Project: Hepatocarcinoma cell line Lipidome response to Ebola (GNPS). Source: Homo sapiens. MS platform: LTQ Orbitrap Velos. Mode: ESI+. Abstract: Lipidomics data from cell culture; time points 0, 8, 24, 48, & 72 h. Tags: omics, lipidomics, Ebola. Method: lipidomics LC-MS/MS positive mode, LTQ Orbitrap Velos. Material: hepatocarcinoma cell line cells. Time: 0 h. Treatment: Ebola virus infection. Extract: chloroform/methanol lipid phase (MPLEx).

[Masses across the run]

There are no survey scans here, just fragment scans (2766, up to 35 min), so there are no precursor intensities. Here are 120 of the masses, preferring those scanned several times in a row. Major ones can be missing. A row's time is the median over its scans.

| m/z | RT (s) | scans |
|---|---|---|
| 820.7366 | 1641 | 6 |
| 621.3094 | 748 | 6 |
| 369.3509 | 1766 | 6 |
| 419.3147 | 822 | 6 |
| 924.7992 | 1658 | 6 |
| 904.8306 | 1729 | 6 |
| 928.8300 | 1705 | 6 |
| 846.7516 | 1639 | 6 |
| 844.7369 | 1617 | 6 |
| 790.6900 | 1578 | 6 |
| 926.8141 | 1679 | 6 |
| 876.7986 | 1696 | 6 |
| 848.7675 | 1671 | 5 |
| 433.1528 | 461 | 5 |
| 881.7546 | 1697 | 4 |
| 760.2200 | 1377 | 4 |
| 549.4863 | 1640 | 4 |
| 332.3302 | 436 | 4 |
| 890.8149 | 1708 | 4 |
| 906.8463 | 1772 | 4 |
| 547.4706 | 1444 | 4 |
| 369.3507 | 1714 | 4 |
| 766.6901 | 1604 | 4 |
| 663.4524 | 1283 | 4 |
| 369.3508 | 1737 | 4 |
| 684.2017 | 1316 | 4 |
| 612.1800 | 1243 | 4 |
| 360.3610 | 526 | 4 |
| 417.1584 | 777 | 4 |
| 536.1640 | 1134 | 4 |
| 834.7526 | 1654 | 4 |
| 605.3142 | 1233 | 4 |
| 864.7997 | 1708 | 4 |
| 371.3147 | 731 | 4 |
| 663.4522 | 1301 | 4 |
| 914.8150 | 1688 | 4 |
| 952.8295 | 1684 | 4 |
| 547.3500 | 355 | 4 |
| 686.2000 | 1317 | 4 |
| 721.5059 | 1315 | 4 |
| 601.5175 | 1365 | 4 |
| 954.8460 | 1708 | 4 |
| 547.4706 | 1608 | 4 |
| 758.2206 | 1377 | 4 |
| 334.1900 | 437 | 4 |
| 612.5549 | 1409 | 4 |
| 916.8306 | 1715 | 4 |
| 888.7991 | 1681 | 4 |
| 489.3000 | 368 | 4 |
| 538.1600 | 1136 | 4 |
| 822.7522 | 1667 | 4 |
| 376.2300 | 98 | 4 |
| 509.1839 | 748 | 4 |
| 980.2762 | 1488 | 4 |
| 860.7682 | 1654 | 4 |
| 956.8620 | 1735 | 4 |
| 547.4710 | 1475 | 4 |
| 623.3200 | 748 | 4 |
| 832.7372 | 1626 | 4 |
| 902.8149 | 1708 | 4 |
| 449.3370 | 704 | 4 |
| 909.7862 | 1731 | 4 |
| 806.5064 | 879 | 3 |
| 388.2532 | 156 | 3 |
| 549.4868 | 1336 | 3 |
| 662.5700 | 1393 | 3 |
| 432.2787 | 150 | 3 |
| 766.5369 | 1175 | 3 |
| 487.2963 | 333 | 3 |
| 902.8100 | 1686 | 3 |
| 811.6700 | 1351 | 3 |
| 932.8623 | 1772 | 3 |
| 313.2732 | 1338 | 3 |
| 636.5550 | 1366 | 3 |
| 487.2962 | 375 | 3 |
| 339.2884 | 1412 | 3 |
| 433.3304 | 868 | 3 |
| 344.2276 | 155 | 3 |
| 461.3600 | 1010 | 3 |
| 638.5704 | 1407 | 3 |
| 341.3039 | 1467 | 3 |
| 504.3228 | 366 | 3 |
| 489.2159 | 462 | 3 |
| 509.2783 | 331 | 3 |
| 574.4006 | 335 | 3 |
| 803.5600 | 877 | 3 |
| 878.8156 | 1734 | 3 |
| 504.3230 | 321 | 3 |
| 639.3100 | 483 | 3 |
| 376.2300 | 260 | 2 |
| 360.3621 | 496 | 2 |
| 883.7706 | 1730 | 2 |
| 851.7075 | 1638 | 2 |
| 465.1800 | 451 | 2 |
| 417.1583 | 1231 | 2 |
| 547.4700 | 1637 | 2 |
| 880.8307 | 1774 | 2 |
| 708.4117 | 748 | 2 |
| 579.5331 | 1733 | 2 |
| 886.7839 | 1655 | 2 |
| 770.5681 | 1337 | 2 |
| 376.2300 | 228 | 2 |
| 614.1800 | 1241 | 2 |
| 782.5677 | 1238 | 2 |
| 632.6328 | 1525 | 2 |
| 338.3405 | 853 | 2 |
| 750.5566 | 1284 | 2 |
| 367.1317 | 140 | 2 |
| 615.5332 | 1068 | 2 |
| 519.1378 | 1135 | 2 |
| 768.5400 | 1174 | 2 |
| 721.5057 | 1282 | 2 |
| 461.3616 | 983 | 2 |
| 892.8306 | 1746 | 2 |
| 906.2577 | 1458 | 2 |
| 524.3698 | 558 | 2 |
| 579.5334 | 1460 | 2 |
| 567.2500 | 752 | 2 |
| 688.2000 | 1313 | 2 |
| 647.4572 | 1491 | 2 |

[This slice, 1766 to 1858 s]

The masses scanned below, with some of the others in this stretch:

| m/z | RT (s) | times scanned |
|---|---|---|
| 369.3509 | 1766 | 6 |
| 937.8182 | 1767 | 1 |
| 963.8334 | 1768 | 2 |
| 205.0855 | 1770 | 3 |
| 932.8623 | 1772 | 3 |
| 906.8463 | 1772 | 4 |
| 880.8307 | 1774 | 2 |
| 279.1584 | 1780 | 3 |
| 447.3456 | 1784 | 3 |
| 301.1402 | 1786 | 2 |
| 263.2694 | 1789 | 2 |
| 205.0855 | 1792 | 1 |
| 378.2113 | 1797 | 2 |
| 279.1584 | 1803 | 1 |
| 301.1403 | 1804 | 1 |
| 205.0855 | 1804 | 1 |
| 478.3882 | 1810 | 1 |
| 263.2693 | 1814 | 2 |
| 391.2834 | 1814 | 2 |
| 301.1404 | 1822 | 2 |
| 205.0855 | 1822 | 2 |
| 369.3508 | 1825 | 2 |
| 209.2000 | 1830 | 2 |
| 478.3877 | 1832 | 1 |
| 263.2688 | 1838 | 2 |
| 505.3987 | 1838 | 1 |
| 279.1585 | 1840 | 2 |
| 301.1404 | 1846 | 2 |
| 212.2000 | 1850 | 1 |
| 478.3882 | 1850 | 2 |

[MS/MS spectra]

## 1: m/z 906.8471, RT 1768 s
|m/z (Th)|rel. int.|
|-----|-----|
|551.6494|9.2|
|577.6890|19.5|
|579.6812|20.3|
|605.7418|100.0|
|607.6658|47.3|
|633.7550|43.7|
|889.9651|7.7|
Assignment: Best ion formula, uncertain: C57H112NO6+.

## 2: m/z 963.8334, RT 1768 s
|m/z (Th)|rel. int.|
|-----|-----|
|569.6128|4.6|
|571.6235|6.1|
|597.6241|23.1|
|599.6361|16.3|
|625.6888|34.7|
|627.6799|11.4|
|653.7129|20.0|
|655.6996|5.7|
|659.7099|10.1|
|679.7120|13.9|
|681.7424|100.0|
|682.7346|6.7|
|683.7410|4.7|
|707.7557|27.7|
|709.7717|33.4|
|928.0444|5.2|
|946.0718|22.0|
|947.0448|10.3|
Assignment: Best ion formula, uncertain: C61H112NaO6+. A better scan would help confirm this.

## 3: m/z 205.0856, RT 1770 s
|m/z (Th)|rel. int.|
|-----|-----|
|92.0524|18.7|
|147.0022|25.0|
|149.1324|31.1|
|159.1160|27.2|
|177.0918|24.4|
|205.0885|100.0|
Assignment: Neutral losses: CO to 177.0918. Best ion formula, uncertain: C12H13O3+. A better scan would help confirm this.

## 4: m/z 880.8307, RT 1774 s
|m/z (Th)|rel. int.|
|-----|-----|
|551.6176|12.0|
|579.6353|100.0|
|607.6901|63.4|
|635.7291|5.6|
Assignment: The ion is C55H110NO6+. A better scan would help confirm this.

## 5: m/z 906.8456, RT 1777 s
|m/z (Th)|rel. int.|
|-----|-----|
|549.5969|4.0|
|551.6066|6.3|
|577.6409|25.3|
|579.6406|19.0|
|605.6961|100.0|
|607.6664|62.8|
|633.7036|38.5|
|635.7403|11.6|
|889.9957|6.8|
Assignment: Fragments: 605.6961 C43H89+, 549.5969 C38H77O+. Likely formula C57H108O6 ([M+NH4]+, ion C57H112NO6+).

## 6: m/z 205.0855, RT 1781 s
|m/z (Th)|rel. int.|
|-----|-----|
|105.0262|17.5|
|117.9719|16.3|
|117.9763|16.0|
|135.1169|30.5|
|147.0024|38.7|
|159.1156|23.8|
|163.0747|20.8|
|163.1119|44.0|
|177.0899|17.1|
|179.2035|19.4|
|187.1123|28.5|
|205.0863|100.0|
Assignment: Neutral losses: CO to 177.0899, C2H2O to 163.0747. Best ion formula, uncertain: C12H13O3+. A better scan would help confirm this.

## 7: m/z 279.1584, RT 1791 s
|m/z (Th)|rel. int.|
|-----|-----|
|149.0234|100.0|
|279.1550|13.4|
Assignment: Likely formula C16H22O4 ([M+H]+, ion C16H23O4+). Estimated probability 0.79. Class: Benzene and substituted derivatives.
Ranked candidates for C16H22O4 [M+H]+: 27% Dibutyl phthalate, CCCCOC(=O)c1ccccc1C(=O)OCCCC | 6% Diisobutyl phthalate, CC(C)COC(=O)c1ccccc1C(=O)OCC(C)C | 5% Octyl hydrogen phthalate, CCCCCCCCOC(=O)c1ccccc1C(=O)O | 62% not listed

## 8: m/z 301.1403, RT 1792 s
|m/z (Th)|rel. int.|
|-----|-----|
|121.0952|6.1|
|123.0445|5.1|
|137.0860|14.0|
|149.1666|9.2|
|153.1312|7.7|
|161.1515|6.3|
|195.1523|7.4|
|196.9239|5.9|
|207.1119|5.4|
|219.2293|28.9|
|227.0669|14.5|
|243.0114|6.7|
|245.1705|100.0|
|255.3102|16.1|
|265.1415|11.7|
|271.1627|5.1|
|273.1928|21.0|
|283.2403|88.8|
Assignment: Best ion formula, uncertain: C16H22NaO4+. A better scan would help confirm this. Much of the strong signal is not assigned to this ion.

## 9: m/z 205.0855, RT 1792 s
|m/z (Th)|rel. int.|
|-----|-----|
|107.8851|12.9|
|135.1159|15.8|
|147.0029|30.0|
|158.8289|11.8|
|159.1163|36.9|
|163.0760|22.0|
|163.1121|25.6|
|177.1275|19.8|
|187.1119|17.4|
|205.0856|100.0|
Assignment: Neutral losses: C2H2O to 163.0760. Best ion formula, uncertain: C12H13O3+. A better scan would help confirm this.

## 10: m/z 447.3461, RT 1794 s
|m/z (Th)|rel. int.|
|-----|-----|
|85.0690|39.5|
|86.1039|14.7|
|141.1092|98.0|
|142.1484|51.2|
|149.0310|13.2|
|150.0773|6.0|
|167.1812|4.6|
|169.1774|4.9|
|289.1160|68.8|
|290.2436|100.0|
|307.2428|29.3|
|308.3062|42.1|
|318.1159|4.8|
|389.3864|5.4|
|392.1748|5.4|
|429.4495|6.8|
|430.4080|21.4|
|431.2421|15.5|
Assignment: Best ion formula, uncertain: C28H47O4+. Much of the strong signal is not assigned to this ion.

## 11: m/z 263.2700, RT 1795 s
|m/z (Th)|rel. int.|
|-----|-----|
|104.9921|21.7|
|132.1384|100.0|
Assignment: Best ion formula, uncertain: C14H35N2O2+. Estimated probability 0.74.

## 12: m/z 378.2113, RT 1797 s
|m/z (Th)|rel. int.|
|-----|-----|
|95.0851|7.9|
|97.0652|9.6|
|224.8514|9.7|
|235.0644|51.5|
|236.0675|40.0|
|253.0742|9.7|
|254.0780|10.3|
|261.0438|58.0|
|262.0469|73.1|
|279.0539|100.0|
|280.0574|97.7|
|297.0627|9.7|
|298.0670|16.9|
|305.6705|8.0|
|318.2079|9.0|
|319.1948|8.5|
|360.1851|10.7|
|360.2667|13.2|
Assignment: Low-mass fragments fit 97.0652 C6H9O+, 95.0851 C7H11+. No formula scored well. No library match.

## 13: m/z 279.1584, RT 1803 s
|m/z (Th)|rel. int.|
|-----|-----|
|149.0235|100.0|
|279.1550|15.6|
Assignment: Likely formula C16H22O4 ([M+H]+, ion C16H23O4+). Estimated probability 0.86. Class: Benzene and substituted derivatives.
Ranked candidates for C16H22O4 [M+H]+: 28% Dibutyl phthalate, CCCCOC(=O)c1ccccc1C(=O)OCCCC | 7% Octyl hydrogen phthalate, CCCCCCCCOC(=O)c1ccccc1C(=O)O | 7% Diisobutyl phthalate, CC(C)COC(=O)c1ccccc1C(=O)OCC(C)C | 58% not listed

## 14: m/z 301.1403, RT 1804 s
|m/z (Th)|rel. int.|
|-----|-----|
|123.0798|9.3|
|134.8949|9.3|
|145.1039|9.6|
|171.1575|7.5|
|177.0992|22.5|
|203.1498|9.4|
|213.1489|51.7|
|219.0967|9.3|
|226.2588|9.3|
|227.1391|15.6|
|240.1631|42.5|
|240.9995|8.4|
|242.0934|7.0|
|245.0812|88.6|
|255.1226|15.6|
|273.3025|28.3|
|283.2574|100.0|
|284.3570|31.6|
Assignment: The ion is C16H22NaO4+. Another ion of the same compound would help confirm this. Much of the strong signal is not assigned to this ion.

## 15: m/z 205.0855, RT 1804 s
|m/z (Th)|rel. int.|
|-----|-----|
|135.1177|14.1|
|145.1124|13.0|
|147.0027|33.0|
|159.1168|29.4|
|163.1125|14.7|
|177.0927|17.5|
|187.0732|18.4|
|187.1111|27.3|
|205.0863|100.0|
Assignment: Best ion formula, uncertain: C12H13O3+. A better scan would help confirm this.

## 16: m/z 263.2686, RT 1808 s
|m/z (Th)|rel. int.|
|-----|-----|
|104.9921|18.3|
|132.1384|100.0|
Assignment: Best ion formula, uncertain: C14H35N2O2+. Estimated probability 0.74.

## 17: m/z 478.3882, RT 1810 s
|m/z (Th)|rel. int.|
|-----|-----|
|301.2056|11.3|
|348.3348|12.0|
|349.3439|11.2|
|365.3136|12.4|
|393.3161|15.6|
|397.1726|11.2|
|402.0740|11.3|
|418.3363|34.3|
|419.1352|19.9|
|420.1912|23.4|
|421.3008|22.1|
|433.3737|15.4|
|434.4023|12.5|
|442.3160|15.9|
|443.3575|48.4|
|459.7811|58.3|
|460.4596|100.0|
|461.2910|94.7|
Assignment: Best ion formula, uncertain: C29H52NO4+. A better scan would help confirm this. Much of the strong signal is not assigned to this ion.

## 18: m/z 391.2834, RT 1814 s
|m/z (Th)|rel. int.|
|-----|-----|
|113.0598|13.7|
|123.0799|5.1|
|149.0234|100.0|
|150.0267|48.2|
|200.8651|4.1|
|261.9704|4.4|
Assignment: Assigned ions: 149.0234 C8H5O3+, 123.0799 C8H11O+, 113.0598 C6H9O2+. Tentatively Dioctyl Phthalate, CCCCCCCCOC(=O)c1ccccc1C(=O)OCCCCCCCC or a related isomer (C24H38O4, [M+H]+). Estimated probability 0.58. Class: Benzene and substituted derivatives.
Ranked candidates for C24H38O4 [M+H]+: 8% Dioctyl Phthalate, CCCCCCCCOC(=O)c1ccccc1C(=O)OCCCCCCCC | 7% Di-n-2-propylpentylphthalate, CCCC(CCC)COC(=O)c1ccccc1C(=O)OCC(CCC)CCC | 7% Diisooctyl phthalate, CC(C)CCCCCOC(=O)c1ccccc1C(=O)OCCCCCC(C)C | 78% not listed

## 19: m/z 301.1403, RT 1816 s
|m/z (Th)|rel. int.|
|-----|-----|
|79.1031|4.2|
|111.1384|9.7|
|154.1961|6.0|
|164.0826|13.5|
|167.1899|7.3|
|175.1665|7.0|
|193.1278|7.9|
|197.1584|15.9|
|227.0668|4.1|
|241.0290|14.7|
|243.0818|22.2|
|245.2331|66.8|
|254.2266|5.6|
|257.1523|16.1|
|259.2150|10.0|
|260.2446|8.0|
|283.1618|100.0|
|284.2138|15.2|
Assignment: The ion is C16H22NaO4+. Another ion of the same compound would help confirm this. Much of the strong signal is not assigned to this ion.

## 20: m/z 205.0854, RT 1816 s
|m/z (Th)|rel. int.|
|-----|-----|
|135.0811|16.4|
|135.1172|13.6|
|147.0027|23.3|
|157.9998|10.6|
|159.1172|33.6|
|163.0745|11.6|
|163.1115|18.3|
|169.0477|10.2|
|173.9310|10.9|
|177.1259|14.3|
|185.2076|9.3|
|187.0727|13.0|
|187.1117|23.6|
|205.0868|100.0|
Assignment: Neutral losses: C2H2O to 163.0745. Best ion formula, uncertain: C12H13O3+. A better scan would help confirm this.

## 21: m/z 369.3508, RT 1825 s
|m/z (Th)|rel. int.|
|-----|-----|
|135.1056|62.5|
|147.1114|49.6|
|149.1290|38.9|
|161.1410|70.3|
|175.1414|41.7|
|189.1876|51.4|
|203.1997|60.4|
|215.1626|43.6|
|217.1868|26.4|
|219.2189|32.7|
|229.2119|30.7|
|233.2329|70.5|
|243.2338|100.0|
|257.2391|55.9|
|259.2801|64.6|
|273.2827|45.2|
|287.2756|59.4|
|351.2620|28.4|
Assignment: The ion is C27H45+. A better scan would help confirm this. Much of the strong signal is not assigned to this ion.

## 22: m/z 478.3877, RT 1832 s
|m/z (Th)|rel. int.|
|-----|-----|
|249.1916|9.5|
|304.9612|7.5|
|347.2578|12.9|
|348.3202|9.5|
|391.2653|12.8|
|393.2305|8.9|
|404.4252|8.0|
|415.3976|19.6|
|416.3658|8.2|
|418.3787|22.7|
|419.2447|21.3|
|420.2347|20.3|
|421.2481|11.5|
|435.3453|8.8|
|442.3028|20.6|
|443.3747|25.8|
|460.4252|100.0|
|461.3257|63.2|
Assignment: Best ion formula, uncertain: C29H52NO4+. A better scan would help confirm this. Much of the strong signal is not assigned to this ion.

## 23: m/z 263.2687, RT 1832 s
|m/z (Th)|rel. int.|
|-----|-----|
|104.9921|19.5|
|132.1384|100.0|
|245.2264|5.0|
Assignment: Best ion formula, uncertain: C14H35N2O2+. Estimated probability 0.74.

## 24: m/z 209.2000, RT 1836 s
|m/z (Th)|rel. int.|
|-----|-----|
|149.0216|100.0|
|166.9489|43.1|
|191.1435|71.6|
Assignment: Likely siloxane background ion. A better scan would help confirm this. Estimated probability 0.92.

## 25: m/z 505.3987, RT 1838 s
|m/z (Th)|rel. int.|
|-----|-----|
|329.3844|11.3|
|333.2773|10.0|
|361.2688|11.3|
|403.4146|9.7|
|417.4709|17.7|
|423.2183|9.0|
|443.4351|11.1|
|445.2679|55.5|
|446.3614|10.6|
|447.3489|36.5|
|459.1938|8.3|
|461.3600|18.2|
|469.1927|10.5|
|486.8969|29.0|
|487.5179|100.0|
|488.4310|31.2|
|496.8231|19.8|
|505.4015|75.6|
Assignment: Best ion formula, uncertain: C30H53N2O4+. A better scan would help confirm this. Much of the strong signal is not assigned to this ion.

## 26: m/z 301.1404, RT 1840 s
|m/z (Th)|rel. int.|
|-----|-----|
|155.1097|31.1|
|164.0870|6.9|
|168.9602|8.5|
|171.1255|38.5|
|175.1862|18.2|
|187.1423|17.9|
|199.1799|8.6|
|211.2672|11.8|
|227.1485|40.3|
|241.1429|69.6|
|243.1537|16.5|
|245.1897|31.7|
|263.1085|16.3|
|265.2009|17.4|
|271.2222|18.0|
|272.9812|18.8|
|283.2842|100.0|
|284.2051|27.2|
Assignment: Best ion formula, uncertain: C16H22NaO4+. A better scan would help confirm this. Much of the strong signal is not assigned to this ion.

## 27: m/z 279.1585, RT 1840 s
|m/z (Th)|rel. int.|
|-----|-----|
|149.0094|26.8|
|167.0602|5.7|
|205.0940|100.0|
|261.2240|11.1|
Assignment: The ion is C16H23O4+. A better scan would help confirm this. Much of the strong signal is not assigned to this ion.

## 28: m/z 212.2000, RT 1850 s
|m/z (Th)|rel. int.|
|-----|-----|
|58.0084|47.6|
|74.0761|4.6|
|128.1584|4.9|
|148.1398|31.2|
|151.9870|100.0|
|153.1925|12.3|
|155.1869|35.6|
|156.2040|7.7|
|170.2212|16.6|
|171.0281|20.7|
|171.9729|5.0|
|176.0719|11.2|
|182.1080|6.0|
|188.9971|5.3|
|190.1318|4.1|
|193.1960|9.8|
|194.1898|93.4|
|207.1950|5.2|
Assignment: Neutral losses: H2O to 194.1898. Best ion formula, uncertain: C13H26NO+. A better scan would help confirm this. Much of the strong signal is not assigned to this ion.

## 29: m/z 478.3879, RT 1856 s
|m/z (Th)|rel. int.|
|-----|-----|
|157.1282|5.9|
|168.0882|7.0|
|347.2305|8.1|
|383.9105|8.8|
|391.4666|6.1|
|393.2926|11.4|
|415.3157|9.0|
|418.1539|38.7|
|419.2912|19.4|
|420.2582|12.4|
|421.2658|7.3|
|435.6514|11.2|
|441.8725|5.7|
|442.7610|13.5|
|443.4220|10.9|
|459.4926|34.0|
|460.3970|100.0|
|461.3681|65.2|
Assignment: Best ion formula, uncertain: C29H52NO4+. Much of the strong signal is not assigned to this ion.

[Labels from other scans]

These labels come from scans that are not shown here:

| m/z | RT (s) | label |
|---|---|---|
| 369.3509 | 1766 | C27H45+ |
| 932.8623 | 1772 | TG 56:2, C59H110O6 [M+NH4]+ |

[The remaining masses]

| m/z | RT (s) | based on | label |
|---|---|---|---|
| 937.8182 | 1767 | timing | probably [M+Na]+ of the molecule that gives 932.8623 (TG 56:2) |
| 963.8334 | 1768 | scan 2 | tentatively C61H112NaO6+ |
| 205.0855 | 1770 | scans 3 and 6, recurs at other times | tentatively C12H13O3+ (perhaps background, or a peak's tail) |
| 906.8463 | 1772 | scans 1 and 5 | probably C57H108O6 [M+NH4]+ |
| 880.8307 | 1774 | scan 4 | probably C55H110NO6+ |
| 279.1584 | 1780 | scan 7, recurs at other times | probably C16H22O4 [M+H]+ (perhaps background, or a peak's tail) |
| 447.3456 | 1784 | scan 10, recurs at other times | tentatively C28H47O4+ (the spectrum may be mixed) (perhaps background, or a peak's tail) |
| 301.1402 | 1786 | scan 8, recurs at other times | tentatively C16H22NaO4+ (the spectrum may be mixed) (perhaps background, or a peak's tail) |
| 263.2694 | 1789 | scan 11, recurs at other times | tentatively C14H35N2O2+ (perhaps background, or a peak's tail) |
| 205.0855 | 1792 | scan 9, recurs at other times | tentatively C12H13O3+ (perhaps background, or a peak's tail) |
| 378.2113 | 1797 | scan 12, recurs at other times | no label (perhaps background, or a peak's tail) |
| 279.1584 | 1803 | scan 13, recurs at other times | probably C16H22O4 [M+H]+ (perhaps background, or a peak's tail) |
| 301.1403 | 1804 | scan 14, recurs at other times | probably C16H22NaO4+ (the spectrum may be mixed) (perhaps background, or a peak's tail) |
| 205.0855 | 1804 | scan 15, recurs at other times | tentatively C12H13O3+ (perhaps background, or a peak's tail) |
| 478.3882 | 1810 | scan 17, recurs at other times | tentatively C29H52NO4+ (the spectrum may be mixed) (perhaps background, or a peak's tail) |
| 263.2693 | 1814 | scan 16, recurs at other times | tentatively C14H35N2O2+ (perhaps background, or a peak's tail) |
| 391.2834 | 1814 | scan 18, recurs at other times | tentatively Dioctyl Phthalate or an isomer, C24H38O4 [M+H]+, usually a lab contaminant (perhaps background, or a peak's tail) |
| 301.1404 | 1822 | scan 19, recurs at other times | probably C16H22NaO4+ (the spectrum may be mixed) (perhaps background, or a peak's tail) |
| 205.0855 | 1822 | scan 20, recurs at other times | tentatively C12H13O3+ (perhaps background, or a peak's tail) |
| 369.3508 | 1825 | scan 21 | probably C27H45+ (the spectrum may be mixed) |
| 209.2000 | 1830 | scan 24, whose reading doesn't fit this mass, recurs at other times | no label (perhaps background, or a peak's tail) |
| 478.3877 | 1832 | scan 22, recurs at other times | tentatively C29H52NO4+ (the spectrum may be mixed) (perhaps background, or a peak's tail) |
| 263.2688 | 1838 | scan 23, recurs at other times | tentatively C14H35N2O2+ (perhaps background, or a peak's tail) |
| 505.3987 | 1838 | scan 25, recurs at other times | tentatively C30H53N2O4+ (the spectrum may be mixed) (perhaps background, or a peak's tail) |
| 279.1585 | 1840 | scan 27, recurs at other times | probably C16H23O4+ (the spectrum may be mixed) (perhaps background, or a peak's tail) |
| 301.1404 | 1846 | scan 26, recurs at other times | tentatively C16H22NaO4+ (the spectrum may be mixed) (perhaps background, or a peak's tail) |
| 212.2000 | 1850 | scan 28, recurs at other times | tentatively C13H26NO+ (the spectrum may be mixed) (perhaps background, or a peak's tail) |
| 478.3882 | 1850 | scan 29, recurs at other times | tentatively C29H52NO4+ (the spectrum may be mixed) (perhaps background, or a peak's tail) |

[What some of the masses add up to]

- At 1772 s, 2 masses probably come from one molecule, TG 56:2 (C59H110O6): 932.8623 [M+NH4]+ and 937.8182 [M+Na]+.